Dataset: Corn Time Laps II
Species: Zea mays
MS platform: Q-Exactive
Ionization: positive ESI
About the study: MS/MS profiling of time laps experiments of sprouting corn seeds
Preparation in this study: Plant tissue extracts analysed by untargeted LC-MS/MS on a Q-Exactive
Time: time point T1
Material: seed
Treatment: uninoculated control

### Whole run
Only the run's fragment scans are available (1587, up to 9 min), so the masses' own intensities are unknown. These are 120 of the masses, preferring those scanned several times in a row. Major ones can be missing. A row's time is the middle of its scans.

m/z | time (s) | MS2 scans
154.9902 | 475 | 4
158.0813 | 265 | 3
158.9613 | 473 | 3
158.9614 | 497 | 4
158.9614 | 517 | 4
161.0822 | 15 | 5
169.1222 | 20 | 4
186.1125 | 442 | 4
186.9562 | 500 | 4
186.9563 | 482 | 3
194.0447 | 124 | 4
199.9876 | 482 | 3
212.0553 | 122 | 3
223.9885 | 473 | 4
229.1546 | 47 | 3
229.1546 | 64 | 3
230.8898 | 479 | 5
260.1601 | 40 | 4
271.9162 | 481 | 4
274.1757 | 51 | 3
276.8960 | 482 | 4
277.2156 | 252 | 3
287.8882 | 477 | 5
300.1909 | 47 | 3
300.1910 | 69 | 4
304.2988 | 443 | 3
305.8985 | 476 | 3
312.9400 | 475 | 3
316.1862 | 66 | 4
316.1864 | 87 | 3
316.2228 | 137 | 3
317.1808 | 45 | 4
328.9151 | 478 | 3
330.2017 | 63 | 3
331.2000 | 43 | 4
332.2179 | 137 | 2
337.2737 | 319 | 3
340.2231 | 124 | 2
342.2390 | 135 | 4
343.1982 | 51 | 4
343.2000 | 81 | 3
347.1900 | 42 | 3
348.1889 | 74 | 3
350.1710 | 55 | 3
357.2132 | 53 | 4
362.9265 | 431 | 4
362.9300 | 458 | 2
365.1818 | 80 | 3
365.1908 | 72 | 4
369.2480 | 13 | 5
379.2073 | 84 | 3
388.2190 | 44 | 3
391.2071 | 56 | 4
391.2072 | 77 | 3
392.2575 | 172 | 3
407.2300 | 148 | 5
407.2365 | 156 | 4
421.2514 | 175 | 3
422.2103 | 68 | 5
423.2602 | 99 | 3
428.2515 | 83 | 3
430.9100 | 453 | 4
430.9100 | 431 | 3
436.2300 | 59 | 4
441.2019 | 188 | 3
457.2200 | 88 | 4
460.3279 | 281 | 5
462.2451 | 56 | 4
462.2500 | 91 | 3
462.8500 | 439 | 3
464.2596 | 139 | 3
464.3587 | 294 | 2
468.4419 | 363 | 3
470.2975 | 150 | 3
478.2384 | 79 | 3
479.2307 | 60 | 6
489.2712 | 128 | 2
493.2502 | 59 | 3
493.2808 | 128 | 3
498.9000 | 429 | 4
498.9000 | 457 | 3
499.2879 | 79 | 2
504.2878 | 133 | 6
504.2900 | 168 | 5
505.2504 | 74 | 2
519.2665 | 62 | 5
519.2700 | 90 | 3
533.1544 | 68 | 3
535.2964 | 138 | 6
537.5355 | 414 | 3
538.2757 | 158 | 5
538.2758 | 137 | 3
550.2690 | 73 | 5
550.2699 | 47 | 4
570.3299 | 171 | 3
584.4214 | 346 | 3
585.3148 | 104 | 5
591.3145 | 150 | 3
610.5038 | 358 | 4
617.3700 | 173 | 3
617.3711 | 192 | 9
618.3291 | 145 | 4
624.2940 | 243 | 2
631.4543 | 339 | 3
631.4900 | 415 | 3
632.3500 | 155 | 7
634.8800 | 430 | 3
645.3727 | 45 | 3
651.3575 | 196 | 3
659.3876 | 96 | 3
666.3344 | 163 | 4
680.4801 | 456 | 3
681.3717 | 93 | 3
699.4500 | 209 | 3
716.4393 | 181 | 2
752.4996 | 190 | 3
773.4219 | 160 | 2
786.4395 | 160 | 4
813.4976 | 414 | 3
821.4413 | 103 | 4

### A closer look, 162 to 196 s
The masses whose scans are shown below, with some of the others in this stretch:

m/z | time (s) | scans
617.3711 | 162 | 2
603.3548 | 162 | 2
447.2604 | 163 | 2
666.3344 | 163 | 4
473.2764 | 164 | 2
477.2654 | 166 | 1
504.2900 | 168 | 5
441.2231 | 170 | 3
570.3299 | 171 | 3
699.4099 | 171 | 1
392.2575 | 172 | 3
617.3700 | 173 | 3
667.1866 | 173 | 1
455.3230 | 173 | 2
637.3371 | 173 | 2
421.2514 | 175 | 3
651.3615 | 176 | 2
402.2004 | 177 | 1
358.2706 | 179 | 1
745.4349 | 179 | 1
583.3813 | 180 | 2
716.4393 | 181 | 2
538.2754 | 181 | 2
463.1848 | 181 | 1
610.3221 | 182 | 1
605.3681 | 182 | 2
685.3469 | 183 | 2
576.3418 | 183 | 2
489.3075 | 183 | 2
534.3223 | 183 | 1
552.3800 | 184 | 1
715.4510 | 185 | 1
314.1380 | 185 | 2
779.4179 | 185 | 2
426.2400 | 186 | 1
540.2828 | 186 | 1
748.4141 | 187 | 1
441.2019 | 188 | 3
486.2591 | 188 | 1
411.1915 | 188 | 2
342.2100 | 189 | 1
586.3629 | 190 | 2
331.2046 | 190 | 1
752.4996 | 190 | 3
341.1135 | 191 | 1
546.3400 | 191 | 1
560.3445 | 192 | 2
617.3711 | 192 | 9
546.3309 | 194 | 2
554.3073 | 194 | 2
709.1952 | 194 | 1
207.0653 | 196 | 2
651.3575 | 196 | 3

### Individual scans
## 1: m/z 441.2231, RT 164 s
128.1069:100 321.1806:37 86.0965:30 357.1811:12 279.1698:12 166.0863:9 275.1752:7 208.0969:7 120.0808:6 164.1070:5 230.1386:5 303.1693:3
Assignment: Ion C21H33N2O8+, likely [M+H]+ of C21H32N2O8; structure open. Estimated probability 0.90. Likely class: Carboxylic acids and derivatives.
Candidates for C21H32N2O8 [M+H]+, with the chance of each:
  CC(C)CC(NC1OC(CO)C(O)C(O)C1O)C(=O)NC(Cc1ccccc1)C(=O)O (in silico), p=0.11
  other, p=0.89
Peaks:
  86.0965 C5H12N+
  120.0808 C8H10N+
  128.1069 C7H14NO+
  164.1070 C10H14NO+
  166.0863 C9H12NO2+
  208.0969 C11H14NO3+
  230.1386 C11H20NO4+
  275.1752 C16H23N2O2+
  279.1698 C15H23N2O3+
  321.1806 C17H25N2O4+
  357.1811 C20H25N2O4+

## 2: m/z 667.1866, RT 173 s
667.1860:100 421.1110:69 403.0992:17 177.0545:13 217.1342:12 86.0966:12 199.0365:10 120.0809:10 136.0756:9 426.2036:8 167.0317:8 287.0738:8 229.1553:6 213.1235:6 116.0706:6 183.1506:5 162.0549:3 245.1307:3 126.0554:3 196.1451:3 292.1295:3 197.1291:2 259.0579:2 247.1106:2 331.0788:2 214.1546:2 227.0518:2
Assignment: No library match. No formula scored well. Small ions: 120.0809 C8H10N+, 116.0706 C5H10NO2+, 86.0966 C5H12N+.

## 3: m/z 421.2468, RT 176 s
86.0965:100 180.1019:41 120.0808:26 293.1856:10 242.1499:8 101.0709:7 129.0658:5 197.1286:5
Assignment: Ion C21H33N4O5+, likely [M+H]+ of C21H32N4O5; structure open. This scan alone may not settle the call. Estimated probability 0.81.
Peaks:
  86.0965 C5H12N+
  101.0709 C4H9N2O+
  120.0808 C8H10N+
  129.0658 C5H9N2O2+
  180.1019 C10H14NO2+
  197.1286 C10H17N2O2+
  242.1499 C11H20N3O3+
  293.1856 C16H25N2O3+

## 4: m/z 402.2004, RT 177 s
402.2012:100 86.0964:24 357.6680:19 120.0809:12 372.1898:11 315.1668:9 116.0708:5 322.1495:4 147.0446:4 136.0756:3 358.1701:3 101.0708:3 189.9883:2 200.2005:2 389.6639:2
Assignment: Ion formula probably C19H29N3NaO5+. Estimated probability 0.66.
Peaks:
  86.0964 C5H12N+
  101.0708 C4H9N2O+
  116.0708 C5H10NO2+
  120.0809 C8H10N+
  136.0756 C8H10NO+
  147.0446 C9H7O2+
  200.2005 C12H26NO+
  315.1668 C16H24N2NaO3+
  322.1495 C14H23N2NaO5+•
  372.1898 C18H27N3NaO4+
  402.2012 C19H29N3NaO5+ precursor

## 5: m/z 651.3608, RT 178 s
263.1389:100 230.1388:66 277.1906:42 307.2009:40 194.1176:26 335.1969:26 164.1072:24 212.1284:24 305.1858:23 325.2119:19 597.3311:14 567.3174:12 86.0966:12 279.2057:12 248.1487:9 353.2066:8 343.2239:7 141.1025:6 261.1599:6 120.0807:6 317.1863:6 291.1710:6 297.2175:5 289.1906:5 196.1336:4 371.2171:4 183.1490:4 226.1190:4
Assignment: Ion C32H51N4O10+, likely [M+H]+ of C32H50N4O10; structure open. This scan alone may not settle the call. Estimated probability 0.77.
Peaks:
  86.0966 C5H12N+
  120.0807 C8H10N+
  141.1025 C7H13N2O+
  164.1072 C10H14NO+
  194.1176 C11H16NO2+
  196.1336 C11H18NO2+
  212.1284 C11H18NO3+
  230.1388 C11H20NO4+
  248.1487 C11H22NO5+
  261.1599 C15H21N2O2+
  263.1389 C14H19N2O3+
  277.1906 C16H25N2O2+
  279.2057 C16H27N2O2+
  289.1906 C17H25N2O2+
  291.1710 C16H23N2O3+
  297.2175 C16H29N2O3+
  305.1858 C17H25N2O3+
  307.2009 C17H27N2O3+
  317.1863 C18H25N2O3+
  325.2119 C17H29N2O4+
  335.1969 C18H27N2O4+
  343.2239 C17H31N2O5+
  353.2066 C18H29N2O5+
  371.2171 C18H31N2O6+
  597.3311 C32H45N4O7+

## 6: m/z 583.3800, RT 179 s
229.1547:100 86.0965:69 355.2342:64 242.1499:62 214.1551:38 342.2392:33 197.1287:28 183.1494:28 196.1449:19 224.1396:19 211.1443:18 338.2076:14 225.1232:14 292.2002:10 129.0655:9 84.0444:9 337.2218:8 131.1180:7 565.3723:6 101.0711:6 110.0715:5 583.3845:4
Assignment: Ion C28H51N6O7+, likely [M+H]+ of C28H50N6O7; structure open. Estimated probability 0.89.
Peaks:
  84.0444 C4H6NO+
  86.0965 C5H12N+
  101.0711 C4H9N2O+
  110.0715 C5H8N3+
  129.0655 C5H9N2O2+
  131.1180 C6H15N2O+
  183.1494 C10H19N2O+
  196.1449 C10H18N3O+
  197.1287 C10H17N2O2+
  211.1443 C11H19N2O2+
  214.1551 C10H20N3O2+
  224.1396 C11H18N3O2+
  225.1232 C11H17N2O3+
  229.1547 C11H21N2O3+
  242.1499 C11H20N3O3+
  338.2076 C17H28N3O4+
  342.2392 C17H32N3O4+
  355.2342 C17H31N4O4+
  565.3723 C28H49N6O6+
  583.3845 C28H51N6O7+ precursor

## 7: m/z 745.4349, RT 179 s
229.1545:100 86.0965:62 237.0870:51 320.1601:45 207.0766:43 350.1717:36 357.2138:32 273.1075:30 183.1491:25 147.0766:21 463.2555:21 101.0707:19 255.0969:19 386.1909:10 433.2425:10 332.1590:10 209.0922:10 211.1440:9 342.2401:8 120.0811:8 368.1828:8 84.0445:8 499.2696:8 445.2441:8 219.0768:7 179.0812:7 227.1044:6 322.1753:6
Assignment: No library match. No formula scored well. Small ions: 120.0811 C8H10N+, 101.0707 C4H9N2O+, 86.0965 C5H12N+, 84.0445 C4H6NO+.

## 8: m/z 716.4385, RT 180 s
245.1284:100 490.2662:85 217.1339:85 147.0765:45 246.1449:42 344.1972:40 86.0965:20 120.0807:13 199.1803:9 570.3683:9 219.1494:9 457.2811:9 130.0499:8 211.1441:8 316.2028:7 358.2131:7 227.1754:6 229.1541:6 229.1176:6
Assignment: Ion C36H58N7O8+, likely [M+H]+ of C36H57N7O8; structure open. Estimated probability 0.88. Likely class: Polypeptides.
Peaks:
  86.0965 C5H12N+
  120.0807 C8H10N+
  130.0499 C5H8NO3+
  147.0765 C5H11N2O3+
  199.1803 C11H23N2O+
  211.1441 C11H19N2O2+
  217.1339 C13H17N2O+
  219.1494 C13H19N2O+
  227.1754 C12H23N2O2+
  229.1176 C10H17N2O4+
  229.1541 C11H21N2O3+
  245.1284 C14H17N2O2+
  316.2028 C18H26N3O2+
  344.1972 C19H26N3O3+
  358.2131 C20H28N3O3+
  490.2662 C24H36N5O6+

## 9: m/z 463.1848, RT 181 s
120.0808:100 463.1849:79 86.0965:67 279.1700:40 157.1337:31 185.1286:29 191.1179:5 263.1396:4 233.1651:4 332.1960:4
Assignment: [M+Na]+ of C24H28N2O6, probably Diferuloyl putrescine, COc1cc(C=CC(=O)NCCCCNC(=O)C=Cc2ccc(O)c(OC)c2)ccc1O. Estimated probability 0.89. Likely class: Cinnamic acids and derivatives. This ion alone may not settle the call.
Peaks:
  86.0965 C5H12N+
  120.0808 C8H10N+
  157.1337 C8H17N2O+
  185.1286 C9H17N2O2+
  191.1179 C11H15N2O+
  233.1651 C14H21N2O+
  279.1700 C15H23N2O3+
  463.1849 C24H28N2NaO6+ precursor

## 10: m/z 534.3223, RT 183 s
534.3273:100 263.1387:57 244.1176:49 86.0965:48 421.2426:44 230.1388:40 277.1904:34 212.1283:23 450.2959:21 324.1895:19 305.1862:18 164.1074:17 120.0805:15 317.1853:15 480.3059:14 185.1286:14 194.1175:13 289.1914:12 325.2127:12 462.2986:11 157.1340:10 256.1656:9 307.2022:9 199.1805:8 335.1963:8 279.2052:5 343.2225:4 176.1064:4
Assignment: Ion C25H45N5NaO6+, likely [M+Na]+ of C25H45N5O6; structure open. This scan alone may not settle the call. Estimated probability 0.85.
Peaks:
  86.0965 C5H12N+
  120.0805 C8H10N+
  157.1340 C8H17N2O+
  164.1074 C10H14NO+
  176.1064 C11H14NO+
  185.1286 C9H17N2O2+
  194.1175 C11H16NO2+
  199.1805 C11H23N2O+
  212.1283 C11H18NO3+
  256.1656 C12H22N3O3+
  263.1387 C14H19N2O3+
  277.1904 C16H25N2O2+
  305.1862 C17H25N2O3+
  335.1963 C18H27N2O4+
  462.2986 C25H40N3O5+
  534.3273 C25H45N5NaO6+ precursor

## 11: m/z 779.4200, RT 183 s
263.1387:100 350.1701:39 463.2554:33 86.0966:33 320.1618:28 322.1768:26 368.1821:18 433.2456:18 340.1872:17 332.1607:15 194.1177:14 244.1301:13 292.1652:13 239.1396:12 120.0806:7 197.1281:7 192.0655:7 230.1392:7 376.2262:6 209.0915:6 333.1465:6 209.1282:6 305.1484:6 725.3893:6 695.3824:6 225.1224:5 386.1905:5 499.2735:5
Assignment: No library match. No formula scored well. Small ions: 120.0806 C8H10N+, 86.0966 C5H12N+.

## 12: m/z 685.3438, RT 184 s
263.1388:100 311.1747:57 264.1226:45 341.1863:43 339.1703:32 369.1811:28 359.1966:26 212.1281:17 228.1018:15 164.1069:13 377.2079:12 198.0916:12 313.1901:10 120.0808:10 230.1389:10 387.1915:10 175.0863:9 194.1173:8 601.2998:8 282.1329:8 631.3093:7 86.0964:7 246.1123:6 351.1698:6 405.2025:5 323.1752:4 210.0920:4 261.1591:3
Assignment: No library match. No formula scored well. Small ions: 120.0808 C8H10N+, 86.0964 C5H12N+.

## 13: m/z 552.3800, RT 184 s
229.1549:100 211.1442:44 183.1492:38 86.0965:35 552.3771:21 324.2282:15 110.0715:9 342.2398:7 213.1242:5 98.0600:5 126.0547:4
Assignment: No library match. Candidate ion formulas, none certain: C33H50N3O4+ 0.18. Small ions: 86.0965 C5H12N+.

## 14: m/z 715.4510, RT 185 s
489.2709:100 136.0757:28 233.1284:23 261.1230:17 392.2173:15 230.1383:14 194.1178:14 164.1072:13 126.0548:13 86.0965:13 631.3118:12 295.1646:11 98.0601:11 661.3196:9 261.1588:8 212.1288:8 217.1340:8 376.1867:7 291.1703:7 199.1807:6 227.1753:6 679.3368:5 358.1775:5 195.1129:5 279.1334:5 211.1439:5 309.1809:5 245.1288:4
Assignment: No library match. No formula scored well. Small ions: 164.1072 C10H14NO+, 86.0965 C5H12N+.

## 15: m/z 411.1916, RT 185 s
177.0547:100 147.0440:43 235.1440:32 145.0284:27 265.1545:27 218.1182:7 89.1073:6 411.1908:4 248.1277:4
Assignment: [M+H]+ of C23H26N2O5, probably COc1cc(C=CC(=O)NCCCCNC(=O)C=Cc2ccc(O)cc2)ccc1O. Estimated probability 0.73. Likely class: Cinnamic acids and derivatives.
Candidates for C23H26N2O5 [M+H]+, with the chance of each:
  COc1cc(C=CC(=O)NCCCCNC(=O)C=Cc2ccc(O)cc2)ccc1O, p=0.73
  Coumaroyl feruloylputrescine, COc1cc(C=CC(=O)N(CCCCN)C(=O)C=Cc2ccc(O)cc2)ccc1O, p=0.04
  other, p=0.23
Peaks:
  89.1073 C4H13N2+
  145.0284 C9H5O2+
  147.0440 C9H7O2+ coumaroyl acylium
  177.0547 C10H9O3+ feruloyl acylium
  218.1182 C13H16NO2+ from *CCCCNC(=O)C=Cc1ccc(O)cc1
  235.1440 C13H19N2O2+ from *NCCCCNC(=O)C=Cc1ccc(O)cc1
  265.1545 C14H21N2O3+
  411.1908 C23H27N2O5+ precursor

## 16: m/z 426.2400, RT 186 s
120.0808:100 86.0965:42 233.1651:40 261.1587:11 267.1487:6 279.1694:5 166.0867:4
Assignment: Ion C24H32N3O4+, likely [M+H]+ of C24H31N3O4; structure open. Estimated probability 1.00. Likely class: Polypeptides.
Candidates for C24H31N3O4 [M+H]+, with the chance of each:
  Phe-Leu-Phe, CC(C)CC(NC(=O)C(N)Cc1ccccc1)C(=O)NC(Cc1ccccc1)C(=O)O, p=0.25
  Leu-Phe-Phe, CC(C)CC(N)C(=O)NC(Cc1ccccc1)C(=O)NC(Cc1ccccc1)C(=O)O, p=0.14
  Phe-Phe-Leu, CC(C)CC(NC(=O)C(Cc1ccccc1)NC(=O)C(N)Cc1ccccc1)C(=O)O, p=0.04
  Phe-Ile-Phe, CCC(C)C(NC(=O)C(N)Cc1ccccc1)C(=O)NC(Cc1ccccc1)C(=O)O, p=0.03
  other, p=0.54
Peaks:
  86.0965 C5H12N+
  120.0808 C8H10N+
  166.0867 C9H12NO2+
  233.1651 C14H21N2O+
  261.1587 C15H21N2O2+
  267.1487 C17H19N2O+
  279.1694 C15H23N2O3+

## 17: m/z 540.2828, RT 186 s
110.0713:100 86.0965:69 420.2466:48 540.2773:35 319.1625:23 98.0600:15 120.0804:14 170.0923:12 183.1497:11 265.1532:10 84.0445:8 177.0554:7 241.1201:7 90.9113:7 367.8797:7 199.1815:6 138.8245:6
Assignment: Ion formula probably C26H40N3O9+. What was isolated is the M+2 isotope of that ion. Estimated probability 0.75.

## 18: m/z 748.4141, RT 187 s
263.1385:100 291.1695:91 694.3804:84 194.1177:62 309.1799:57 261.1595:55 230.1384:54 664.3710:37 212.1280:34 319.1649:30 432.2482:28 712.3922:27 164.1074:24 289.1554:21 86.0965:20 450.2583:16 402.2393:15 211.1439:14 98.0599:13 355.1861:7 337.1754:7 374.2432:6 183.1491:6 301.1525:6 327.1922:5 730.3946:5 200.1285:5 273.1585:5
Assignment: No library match. No formula scored well. Losses from the precursor: 2 H2O to 712.3922, 3 H2O to 694.3804. Small ions: 164.1074 C10H14NO+, 86.0965 C5H12N+.

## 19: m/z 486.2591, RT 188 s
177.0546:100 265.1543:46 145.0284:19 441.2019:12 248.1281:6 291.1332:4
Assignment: Ion formula probably C24H37N3NaO6+. This ion alone may not settle the call. Estimated probability 0.52.
Peaks:
  145.0284 C9H5O2+
  177.0546 C10H9O3+
  248.1281 C14H18NO3+
  265.1543 C14H21N2O3+
  441.2019 C22H30N2NaO6+

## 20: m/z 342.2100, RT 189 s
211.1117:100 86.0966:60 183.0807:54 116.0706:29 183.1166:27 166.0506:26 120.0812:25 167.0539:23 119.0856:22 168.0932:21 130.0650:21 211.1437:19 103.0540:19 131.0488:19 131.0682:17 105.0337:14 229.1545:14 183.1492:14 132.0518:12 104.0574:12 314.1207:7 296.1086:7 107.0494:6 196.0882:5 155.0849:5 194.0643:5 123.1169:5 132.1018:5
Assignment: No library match. Candidate ion formulas, none certain: C18H32NO3S+ 0.30. Small ions: 130.0650 C9H8N+, 120.0812 C8H10N+, 119.0856 C9H11+, 116.0706 C5H10NO2+, 107.0494 C7H7O+, 103.0540 C8H7+, 86.0966 C5H12N+.

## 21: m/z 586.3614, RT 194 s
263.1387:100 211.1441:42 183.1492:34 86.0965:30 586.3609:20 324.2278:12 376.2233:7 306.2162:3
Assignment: Tentatively CC(C)CC(N)C(=O)N1CCCC1C(=O)NC(CC(C)C)C(=O)N1CCCC1C(=O)NC(Cc1ccccc1)C(=O)O or a related isomer (C31H47N5O6, [M+H]+). Estimated probability 0.52.
Candidates for C31H47N5O6 [M+H]+, with the chance of each:
  CC(C)CC(N)C(=O)N1CCCC1C(=O)NC(CC(C)C)C(=O)N1CCCC1C(=O)NC(Cc1ccccc1)C(=O)O, p=0.34
  other, p=0.66
Peaks:
  86.0965 C5H12N+
  183.1492 C10H19N2O+
  211.1441 C11H19N2O2+
  263.1387 C14H19N2O3+
  324.2278 C17H30N3O3+
  376.2233 C20H30N3O4+
  586.3609 C31H48N5O6+ precursor

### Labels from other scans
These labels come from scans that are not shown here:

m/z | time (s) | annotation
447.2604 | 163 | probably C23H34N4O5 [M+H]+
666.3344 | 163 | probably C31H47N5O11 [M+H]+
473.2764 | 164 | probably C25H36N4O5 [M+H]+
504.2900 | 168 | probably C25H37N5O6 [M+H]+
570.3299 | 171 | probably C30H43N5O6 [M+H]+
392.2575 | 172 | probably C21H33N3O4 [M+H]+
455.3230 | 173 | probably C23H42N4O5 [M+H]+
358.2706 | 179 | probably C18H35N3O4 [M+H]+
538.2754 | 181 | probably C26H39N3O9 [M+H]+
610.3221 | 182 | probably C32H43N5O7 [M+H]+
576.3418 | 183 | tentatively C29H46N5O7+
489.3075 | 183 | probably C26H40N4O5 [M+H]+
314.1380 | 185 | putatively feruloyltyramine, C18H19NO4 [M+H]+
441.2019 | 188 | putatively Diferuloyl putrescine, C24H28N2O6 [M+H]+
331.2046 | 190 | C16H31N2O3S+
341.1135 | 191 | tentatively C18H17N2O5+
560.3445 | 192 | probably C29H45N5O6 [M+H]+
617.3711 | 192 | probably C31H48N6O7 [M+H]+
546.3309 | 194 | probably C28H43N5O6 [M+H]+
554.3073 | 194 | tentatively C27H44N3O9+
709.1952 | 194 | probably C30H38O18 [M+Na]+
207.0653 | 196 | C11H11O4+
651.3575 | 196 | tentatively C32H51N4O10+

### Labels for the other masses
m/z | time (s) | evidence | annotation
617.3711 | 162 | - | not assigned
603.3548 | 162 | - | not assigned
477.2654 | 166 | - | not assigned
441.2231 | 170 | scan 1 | probably C21H32N2O8 [M+H]+
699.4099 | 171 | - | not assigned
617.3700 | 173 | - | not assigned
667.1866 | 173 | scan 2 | not assigned
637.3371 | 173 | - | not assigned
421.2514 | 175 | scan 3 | probably C21H32N4O5 [M+H]+
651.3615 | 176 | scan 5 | probably C32H50N4O10 [M+H]+
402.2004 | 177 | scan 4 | tentatively C19H29N3NaO5+
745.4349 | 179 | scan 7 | not assigned
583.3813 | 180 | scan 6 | probably C28H50N6O7 [M+H]+
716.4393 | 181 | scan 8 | probably C36H57N7O8 [M+H]+
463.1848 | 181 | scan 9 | likely Diferuloyl putrescine, C24H28N2O6 [M+Na]+
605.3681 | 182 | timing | probably [M+Na]+ of the molecule that gives 583.3813 (C28H50N6O7)
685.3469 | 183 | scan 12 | not assigned
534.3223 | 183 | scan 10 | probably C25H45N5O6 [M+Na]+
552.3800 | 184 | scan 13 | not assigned
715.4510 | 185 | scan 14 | not assigned
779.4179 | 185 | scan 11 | not assigned
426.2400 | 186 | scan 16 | probably C24H31N3O4 [M+H]+
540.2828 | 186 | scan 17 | perhaps an isotope peak of C26H40N3O9+
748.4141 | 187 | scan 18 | not assigned
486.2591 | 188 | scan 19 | tentatively C24H37N3NaO6+
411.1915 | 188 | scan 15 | likely COc1cc(C=CC(=O)NCCCCNC(=O)C=Cc2ccc(O)cc2)ccc1O, C23H26N2O5 [M+H]+
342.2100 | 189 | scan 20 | not assigned
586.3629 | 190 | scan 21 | tentatively CC(C)CC(N)C(=O)N1CCCC1C(=O)NC(CC(C)C)C(=O)N1CCCC1C(=O)NC(Cc1ccccc1)C(=O)O or an isomer, C31H47N5O6 [M+H]+
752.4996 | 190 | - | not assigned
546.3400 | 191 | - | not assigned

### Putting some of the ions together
- At 180 s, 2 masses probably come from one molecule, C28H50N6O7: 583.3813 [M+H]+ and 605.3681 [M+Na]+.